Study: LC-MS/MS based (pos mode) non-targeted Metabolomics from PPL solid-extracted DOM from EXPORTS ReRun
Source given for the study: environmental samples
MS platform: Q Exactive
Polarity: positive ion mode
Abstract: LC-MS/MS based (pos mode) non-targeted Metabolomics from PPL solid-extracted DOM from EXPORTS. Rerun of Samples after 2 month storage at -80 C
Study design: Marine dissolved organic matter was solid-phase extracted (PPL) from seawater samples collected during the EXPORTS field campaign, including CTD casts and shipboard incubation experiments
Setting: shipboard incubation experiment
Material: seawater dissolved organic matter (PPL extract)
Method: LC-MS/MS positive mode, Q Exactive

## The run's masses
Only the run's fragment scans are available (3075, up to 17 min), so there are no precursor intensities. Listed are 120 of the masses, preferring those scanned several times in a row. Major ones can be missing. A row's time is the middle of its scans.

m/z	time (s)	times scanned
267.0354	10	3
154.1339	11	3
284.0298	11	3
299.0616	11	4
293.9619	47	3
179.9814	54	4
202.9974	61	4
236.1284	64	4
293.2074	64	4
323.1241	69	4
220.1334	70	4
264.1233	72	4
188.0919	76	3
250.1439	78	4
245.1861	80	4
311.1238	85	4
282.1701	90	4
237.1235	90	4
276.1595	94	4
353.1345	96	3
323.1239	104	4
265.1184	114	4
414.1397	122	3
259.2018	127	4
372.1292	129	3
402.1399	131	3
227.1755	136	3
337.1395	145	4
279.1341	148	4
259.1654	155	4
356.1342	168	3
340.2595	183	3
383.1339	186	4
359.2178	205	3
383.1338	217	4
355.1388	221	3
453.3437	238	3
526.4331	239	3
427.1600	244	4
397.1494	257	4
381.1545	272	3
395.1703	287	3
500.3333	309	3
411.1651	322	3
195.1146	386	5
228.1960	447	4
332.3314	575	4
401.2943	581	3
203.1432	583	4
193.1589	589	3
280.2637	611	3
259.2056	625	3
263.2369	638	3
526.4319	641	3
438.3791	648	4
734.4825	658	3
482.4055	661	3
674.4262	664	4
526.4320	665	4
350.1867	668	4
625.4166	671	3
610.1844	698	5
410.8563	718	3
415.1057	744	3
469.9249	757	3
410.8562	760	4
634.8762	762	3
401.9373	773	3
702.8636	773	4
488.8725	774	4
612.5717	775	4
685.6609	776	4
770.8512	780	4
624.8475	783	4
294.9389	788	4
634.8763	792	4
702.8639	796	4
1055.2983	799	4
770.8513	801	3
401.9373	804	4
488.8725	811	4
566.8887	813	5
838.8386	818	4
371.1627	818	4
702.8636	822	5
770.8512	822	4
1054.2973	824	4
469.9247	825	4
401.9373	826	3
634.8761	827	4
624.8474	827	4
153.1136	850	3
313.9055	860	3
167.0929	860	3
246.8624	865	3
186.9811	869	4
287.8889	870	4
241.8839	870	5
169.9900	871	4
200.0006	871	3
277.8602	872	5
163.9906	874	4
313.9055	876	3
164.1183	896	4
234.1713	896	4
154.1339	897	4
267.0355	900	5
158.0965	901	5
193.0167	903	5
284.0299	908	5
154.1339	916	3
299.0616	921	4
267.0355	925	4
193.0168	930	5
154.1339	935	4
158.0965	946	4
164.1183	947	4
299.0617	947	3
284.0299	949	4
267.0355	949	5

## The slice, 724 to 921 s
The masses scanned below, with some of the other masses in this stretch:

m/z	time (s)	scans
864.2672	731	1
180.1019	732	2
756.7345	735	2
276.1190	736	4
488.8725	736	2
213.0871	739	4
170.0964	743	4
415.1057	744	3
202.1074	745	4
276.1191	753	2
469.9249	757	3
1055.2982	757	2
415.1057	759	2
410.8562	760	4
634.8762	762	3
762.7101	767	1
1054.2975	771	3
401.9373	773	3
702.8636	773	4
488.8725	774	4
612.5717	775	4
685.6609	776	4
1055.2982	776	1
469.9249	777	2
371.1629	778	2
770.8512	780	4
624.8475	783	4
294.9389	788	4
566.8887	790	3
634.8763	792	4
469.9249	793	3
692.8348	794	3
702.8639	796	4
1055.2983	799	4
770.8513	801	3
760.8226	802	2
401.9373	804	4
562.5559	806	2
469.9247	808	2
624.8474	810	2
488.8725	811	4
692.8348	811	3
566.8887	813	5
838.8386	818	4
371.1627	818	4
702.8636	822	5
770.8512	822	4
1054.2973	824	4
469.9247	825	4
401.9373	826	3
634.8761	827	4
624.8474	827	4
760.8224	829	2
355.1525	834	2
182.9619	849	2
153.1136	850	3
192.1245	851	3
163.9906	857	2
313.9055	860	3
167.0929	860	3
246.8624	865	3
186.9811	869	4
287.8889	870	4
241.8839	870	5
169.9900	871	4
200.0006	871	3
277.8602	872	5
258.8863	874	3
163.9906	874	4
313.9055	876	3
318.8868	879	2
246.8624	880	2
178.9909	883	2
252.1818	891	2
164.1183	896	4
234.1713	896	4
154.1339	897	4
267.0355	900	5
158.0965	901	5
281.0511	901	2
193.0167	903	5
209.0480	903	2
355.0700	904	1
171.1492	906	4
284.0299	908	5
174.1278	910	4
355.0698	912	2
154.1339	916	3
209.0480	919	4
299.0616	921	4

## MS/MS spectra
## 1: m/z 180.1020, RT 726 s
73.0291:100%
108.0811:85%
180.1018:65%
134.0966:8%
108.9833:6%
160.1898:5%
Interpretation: Ion formula C10H14NO2+; adduct and structure open.
Fragment ions: 180.1018 = C10H14NO2+ (precursor); 134.0966 = C9H12N+ (CH2O2 lost); 108.0811 = C7H10N+ (C3H4O2 lost); 73.0291 = C3H5O2+
Candidates for C10H13NO2 [M+H]+, with the chance of each: 3-hydroxy-N-(4-methylphenyl)propanamide, Cc1ccc(NC(=O)CCO)cc1 0.07; 5-(3-hydroxypropionyl)-2,3-dihydro-1H-pyrrolizine, O=C(CCO)c1ccc2n1CCC2 0.03; none of these 0.90

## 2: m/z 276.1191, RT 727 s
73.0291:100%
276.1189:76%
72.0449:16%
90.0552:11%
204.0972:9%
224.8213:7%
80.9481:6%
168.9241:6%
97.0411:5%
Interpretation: Ion formula C10H18N3O6+; adduct and structure open.
Fragment ions: 276.1189 = C10H18N3O6+ (precursor); 90.0552 = C3H8NO2+; 73.0291 = C3H5O2+; 72.0449 = C3H6NO+

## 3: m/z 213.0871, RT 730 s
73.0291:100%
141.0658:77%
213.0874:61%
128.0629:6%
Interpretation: Ion C9H13N2O4+, likely [M+H]+ of C9H12N2O4; structure open.
Fragment ions: 213.0874 = C9H13N2O4+ (precursor); 141.0658 = C6H9N2O2+ (C3H4O2 lost); 73.0291 = C3H5O2+

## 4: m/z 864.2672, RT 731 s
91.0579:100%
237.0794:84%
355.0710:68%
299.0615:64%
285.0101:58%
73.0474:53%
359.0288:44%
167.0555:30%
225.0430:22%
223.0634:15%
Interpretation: Reads as siloxane background ion.

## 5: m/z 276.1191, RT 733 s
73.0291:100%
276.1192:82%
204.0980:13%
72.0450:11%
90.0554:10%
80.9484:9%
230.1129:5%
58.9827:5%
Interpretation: Ion formula C10H18N3O6+; adduct and structure open.
Fragment ions: 276.1192 = C10H18N3O6+ (precursor); 204.0980 = C7H14N3O4+ (C3H4O2 lost); 90.0554 = C3H8NO2+; 73.0291 = C3H5O2+; 72.0450 = C3H6NO+

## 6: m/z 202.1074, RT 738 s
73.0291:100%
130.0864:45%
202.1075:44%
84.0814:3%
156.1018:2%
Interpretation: Ion formula C9H16NO4+; adduct and structure open. Likely class: Carboxylic acids and derivatives.
Fragment ions: 202.1075 = C9H16NO4+ (precursor); 130.0864 = C6H12NO2+ (C3H4O2 lost); 73.0291 = C3H5O2+

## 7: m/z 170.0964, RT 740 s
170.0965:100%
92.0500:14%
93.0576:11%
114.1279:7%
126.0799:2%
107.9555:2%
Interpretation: Ion formula C12H12N+; adduct and structure open. Likely class: Benzene and substituted derivatives.
Fragment ions: 170.0965 = C12H12N+ (precursor); 93.0576 = C6H7N+•; 92.0500 = C6H6N+ (C6H6 lost)

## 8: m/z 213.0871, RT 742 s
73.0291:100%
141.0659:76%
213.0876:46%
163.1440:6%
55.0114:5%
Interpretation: Ion C9H13N2O4+, likely [M+H]+ of C9H12N2O4; structure open.
Fragment ions: 213.0876 = C9H13N2O4+ (precursor); 141.0659 = C6H9N2O2+ (C3H4O2 lost); 73.0291 = C3H5O2+

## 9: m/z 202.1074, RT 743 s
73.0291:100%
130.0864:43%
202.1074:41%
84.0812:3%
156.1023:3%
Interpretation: Ion formula C9H16NO4+; adduct and structure open. Likely class: Carboxylic acids and derivatives.
Fragment ions: 202.1074 = C9H16NO4+ (precursor); 130.0864 = C6H12NO2+ (C3H4O2 lost); 73.0291 = C3H5O2+

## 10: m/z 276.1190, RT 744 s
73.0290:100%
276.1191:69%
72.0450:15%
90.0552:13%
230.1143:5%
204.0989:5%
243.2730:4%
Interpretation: Ion formula C10H18N3O6+; adduct and structure open.
Fragment ions: 276.1191 = C10H18N3O6+ (precursor); 230.1143 = C9H16N3O4+ (CH2O2 lost); 204.0989 = C7H14N3O4+ (C3H4O2 lost); 90.0552 = C3H8NO2+; 73.0290 = C3H5O2+; 72.0450 = C3H6NO+

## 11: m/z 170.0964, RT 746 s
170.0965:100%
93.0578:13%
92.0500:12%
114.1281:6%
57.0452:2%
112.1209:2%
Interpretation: Ion formula C12H12N+; adduct and structure open. Likely class: Benzene and substituted derivatives.
Fragment ions: 170.0965 = C12H12N+ (precursor); 93.0578 = C6H7N+•; 92.0500 = C6H6N+ (C6H6 lost)

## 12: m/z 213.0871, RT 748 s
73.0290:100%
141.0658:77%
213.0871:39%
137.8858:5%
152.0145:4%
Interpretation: Ion C9H13N2O4+, likely [M+H]+ of C9H12N2O4; structure open.
Fragment ions: 213.0871 = C9H13N2O4+ (precursor); 141.0658 = C6H9N2O2+ (C3H4O2 lost); 73.0290 = C3H5O2+

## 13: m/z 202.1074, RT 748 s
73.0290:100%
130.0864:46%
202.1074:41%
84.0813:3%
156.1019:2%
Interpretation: Ion formula C9H16NO4+; adduct and structure open. Likely class: Carboxylic acids and derivatives.
Fragment ions: 202.1074 = C9H16NO4+ (precursor); 130.0864 = C6H12NO2+ (C3H4O2 lost); 73.0290 = C3H5O2+

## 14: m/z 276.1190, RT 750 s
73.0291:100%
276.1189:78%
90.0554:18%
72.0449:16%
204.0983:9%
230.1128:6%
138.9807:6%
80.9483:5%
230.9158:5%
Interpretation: Ion formula C10H18N3O6+; adduct and structure open.
Fragment ions: 276.1189 = C10H18N3O6+ (precursor); 204.0983 = C7H14N3O4+ (C3H4O2 lost); 90.0554 = C3H8NO2+; 73.0291 = C3H5O2+; 72.0449 = C3H6NO+

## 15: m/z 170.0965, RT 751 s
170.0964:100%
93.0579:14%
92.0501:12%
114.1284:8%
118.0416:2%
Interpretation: Ion formula C12H12N+; adduct and structure open. Likely class: Benzene and substituted derivatives.
Fragment ions: 170.0964 = C12H12N+ (precursor); 93.0579 = C6H7N+•; 92.0501 = C6H6N+ (C6H6 lost)

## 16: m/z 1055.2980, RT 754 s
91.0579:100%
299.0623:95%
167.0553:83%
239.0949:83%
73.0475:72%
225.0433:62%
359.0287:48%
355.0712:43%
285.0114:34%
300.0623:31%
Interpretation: Reads as siloxane background ion.

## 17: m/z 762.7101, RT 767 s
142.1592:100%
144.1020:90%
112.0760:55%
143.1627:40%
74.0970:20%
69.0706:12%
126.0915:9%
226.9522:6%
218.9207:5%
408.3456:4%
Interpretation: Fragments with one fitting formula: 144.1020 C7H14NO2+, 142.1592 C9H20N+, 126.0915 C7H12NO+, 112.0760 C6H10NO+, 74.0970 C4H12N+, 69.0706 C5H9+.

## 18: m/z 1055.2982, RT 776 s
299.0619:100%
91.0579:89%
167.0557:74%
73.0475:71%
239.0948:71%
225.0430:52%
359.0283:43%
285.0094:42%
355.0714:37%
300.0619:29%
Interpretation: Reads as siloxane background ion.

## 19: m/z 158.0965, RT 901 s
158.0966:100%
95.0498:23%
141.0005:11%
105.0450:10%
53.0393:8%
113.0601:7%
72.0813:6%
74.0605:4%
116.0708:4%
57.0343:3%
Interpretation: Best ion formula, uncertain: C11H12N+. May be an in-source fragment.

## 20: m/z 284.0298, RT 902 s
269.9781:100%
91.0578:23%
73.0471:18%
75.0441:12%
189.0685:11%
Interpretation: Reads as inorganic or metal-containing ion. A better scan would help confirm this.

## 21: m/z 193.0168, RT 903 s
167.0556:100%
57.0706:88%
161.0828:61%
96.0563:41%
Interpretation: Reads as siloxane background ion. A better scan would help confirm this.

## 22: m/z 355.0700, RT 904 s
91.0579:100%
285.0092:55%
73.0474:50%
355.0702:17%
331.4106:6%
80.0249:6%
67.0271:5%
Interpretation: Reads as siloxane background ion.

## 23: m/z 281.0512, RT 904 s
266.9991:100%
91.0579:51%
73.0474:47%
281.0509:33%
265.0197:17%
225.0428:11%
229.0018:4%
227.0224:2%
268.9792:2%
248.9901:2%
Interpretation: Reads as siloxane background ion.

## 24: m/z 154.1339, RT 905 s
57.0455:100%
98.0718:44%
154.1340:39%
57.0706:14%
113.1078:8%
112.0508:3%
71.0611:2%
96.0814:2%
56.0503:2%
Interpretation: Ion C8H16N3+, likely [M+H]+ of C8H15N3; structure open.
Fragment ions: 154.1340 = C8H16N3+ (precursor); 113.1078 = C6H13N2+ (C2H3N lost); 98.0718 = C4H8N3+ (C4H8 lost); 57.0706 = C4H9+ (C4H7N3 lost); 57.0455 = C2H5N2+ (C6H11N lost)

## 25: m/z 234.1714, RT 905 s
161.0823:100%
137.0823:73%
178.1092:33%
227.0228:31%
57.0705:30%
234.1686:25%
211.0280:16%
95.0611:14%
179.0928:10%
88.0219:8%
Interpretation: Ion C12H20N5+, likely [M+H]+ of C12H19N5; structure open.
Fragment ions: 178.1092 = C8H12N5+ (C4H8 lost); 161.0823 = C8H9N4+ (C4H11N lost); 137.0823 = C6H9N4+ (C6H11N lost); 95.0611 = C5H7N2+; 57.0705 = C4H9+

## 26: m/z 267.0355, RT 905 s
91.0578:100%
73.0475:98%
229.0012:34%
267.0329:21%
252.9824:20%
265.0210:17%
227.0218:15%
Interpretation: Reads as iron adduct ion (FeC8H19O4S+). A better scan would help confirm this.

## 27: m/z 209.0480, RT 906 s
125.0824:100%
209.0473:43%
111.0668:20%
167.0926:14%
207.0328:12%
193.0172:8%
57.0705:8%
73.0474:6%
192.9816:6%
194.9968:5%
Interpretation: Fragments with one fitting formula: 111.0668 C4H7N4+, 57.0705 C4H9+.

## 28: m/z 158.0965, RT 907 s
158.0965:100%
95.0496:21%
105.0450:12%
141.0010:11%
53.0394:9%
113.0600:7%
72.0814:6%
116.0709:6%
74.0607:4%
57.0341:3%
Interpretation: Ion formula C11H12N+; adduct and structure open. May be an in-source fragment.

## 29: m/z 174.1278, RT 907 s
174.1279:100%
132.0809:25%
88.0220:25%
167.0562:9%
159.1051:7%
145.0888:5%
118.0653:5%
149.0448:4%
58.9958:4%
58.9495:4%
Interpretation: Tentatively 2,2,4-Trimethyl-1,2-dihydroquinoline, CC1=CC(C)(C)Nc2ccccc21 (C12H15N, [M+H]+).

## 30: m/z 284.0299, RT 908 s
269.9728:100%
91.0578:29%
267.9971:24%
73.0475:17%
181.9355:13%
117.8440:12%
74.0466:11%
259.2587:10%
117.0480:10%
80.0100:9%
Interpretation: Reads as inorganic or metal-containing ion. A better scan would help confirm this.

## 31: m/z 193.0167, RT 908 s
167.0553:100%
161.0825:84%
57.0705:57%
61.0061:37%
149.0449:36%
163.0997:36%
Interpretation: Reads as siloxane background ion.

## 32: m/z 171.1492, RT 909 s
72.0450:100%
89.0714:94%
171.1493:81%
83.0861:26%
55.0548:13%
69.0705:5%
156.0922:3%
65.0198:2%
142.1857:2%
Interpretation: Ion C9H19N2O+, likely [M+H]+ of C9H18N2O; structure open.
Fragment ions: 171.1493 = C9H19N2O+ (precursor); 89.0714 = C3H9N2O+ (C6H10 lost); 83.0861 = C6H11+ (C3H8N2O lost); 72.0450 = C3H6NO+ (C6H13N lost); 69.0705 = C5H9+; 55.0548 = C4H7+
Candidates for C9H18N2O [M+H]+, with the chance of each: 3-Cyclohexyl-1,1-dimethylurea, CN(C)C(=O)NC1CCCCC1 0.19; none of these 0.81

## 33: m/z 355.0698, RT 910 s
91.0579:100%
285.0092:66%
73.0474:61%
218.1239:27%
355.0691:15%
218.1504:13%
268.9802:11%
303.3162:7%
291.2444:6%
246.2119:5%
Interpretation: Reads as siloxane background ion.

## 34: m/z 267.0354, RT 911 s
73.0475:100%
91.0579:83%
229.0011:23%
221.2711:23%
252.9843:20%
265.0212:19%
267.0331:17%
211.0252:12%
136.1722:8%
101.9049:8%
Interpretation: Reads as iron adduct ion (FeC8H19O4S+). A better scan would help confirm this.

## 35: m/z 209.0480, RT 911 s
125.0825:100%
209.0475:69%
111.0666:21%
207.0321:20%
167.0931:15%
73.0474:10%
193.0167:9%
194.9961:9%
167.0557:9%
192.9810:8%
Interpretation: Fragments with one fitting formula: 111.0666 C4H7N4+.

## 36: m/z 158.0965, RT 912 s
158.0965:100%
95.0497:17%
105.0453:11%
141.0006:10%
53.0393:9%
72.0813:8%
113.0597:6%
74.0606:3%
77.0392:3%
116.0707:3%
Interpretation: Ion formula C11H12N+; adduct and structure open. May be an in-source fragment.

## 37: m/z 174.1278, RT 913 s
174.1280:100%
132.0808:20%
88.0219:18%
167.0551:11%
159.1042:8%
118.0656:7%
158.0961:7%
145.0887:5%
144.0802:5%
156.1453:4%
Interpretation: [M+H]+ of C12H15N, probably 2,2,4-Trimethyl-1,2-dihydroquinoline, CC1=CC(C)(C)Nc2ccccc21.
Fragment ions: 174.1280 = C12H16N+ (precursor); 159.1042 = C11H13N+•; 158.0961 = C11H12N+ (CH4 lost); 145.0887 = C10H11N+•; 132.0808 = C9H10N+ (C3H6 lost); 118.0656 = C8H8N+ (C4H8 lost)
Candidates for C12H15N [M+H]+, with the chance of each: 2,2,4-Trimethyl-1,2-dihydroquinoline, CC1=CC(C)(C)Nc2ccccc21 0.70; none of these 0.30

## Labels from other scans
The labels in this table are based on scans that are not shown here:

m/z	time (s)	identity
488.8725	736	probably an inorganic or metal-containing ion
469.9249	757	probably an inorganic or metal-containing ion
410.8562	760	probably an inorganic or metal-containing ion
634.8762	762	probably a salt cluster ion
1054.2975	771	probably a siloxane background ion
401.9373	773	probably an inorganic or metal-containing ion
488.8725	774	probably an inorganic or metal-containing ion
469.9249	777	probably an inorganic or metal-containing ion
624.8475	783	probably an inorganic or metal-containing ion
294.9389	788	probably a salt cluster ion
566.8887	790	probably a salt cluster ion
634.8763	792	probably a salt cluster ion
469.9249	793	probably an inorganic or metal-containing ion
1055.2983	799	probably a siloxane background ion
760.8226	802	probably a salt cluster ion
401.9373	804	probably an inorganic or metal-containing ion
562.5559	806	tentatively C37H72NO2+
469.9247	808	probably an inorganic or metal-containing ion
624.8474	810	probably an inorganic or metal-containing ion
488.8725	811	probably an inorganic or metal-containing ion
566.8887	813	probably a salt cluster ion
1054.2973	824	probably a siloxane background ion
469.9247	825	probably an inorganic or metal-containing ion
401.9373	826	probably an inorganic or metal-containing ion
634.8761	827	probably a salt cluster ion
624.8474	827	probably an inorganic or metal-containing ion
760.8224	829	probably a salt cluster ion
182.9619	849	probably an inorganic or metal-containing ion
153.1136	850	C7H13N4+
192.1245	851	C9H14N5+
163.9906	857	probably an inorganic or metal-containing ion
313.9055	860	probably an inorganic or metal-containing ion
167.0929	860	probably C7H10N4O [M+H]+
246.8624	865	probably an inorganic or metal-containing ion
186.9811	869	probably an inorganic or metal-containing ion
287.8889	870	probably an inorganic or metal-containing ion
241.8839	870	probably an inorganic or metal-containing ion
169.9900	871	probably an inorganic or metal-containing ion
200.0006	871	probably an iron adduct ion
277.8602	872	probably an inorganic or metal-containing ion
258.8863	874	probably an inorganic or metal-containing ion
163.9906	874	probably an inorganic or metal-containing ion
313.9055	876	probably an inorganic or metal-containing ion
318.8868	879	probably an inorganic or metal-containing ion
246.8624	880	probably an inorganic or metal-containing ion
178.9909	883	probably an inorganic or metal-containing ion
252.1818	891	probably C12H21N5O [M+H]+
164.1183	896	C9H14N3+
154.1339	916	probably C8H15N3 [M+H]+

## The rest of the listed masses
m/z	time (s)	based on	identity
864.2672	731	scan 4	probably a siloxane background ion
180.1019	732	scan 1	C10H14NO2+
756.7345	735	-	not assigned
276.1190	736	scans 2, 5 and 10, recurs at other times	C10H18N3O6+ (perhaps background, or a peak's tail)
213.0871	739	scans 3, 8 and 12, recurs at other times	probably C9H12N2O4 [M+H]+ (perhaps background, or a peak's tail)
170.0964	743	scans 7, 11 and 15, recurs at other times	C12H12N+ (perhaps background, or a peak's tail)
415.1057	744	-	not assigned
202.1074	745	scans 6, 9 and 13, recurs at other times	C9H16NO4+ (perhaps background, or a peak's tail)
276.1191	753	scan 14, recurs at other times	C10H18N3O6+ (perhaps background, or a peak's tail)
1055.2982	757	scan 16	probably a siloxane background ion
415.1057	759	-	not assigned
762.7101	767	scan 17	not assigned
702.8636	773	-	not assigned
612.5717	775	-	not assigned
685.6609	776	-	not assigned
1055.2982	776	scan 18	probably a siloxane background ion
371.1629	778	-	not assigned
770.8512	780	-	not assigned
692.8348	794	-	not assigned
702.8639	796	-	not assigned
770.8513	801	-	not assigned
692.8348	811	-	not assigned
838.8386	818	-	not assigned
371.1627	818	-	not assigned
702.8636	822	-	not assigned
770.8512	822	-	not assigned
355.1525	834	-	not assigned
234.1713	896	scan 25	probably C12H19N5 [M+H]+
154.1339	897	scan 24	probably C8H15N3 [M+H]+
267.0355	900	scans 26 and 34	probably an iron adduct ion
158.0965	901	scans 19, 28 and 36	tentatively C11H12N+
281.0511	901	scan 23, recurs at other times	probably a siloxane background ion (perhaps background, or a peak's tail)
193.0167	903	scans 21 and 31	probably a siloxane background ion
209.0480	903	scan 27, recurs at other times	not assigned (perhaps background, or a peak's tail)
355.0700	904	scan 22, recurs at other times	probably a siloxane background ion (perhaps background, or a peak's tail)
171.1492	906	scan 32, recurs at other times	probably C9H18N2O [M+H]+ (perhaps background, or a peak's tail)
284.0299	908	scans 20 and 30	probably an inorganic or metal-containing ion
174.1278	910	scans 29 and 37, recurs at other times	likely 2,2,4-Trimethyl-1,2-dihydroquinoline, C12H15N [M+H]+, usually a lab contaminant (perhaps background, or a peak's tail)
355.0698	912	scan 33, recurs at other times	probably a siloxane background ion (perhaps background, or a peak's tail)
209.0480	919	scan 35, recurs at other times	not assigned (perhaps background, or a peak's tail)
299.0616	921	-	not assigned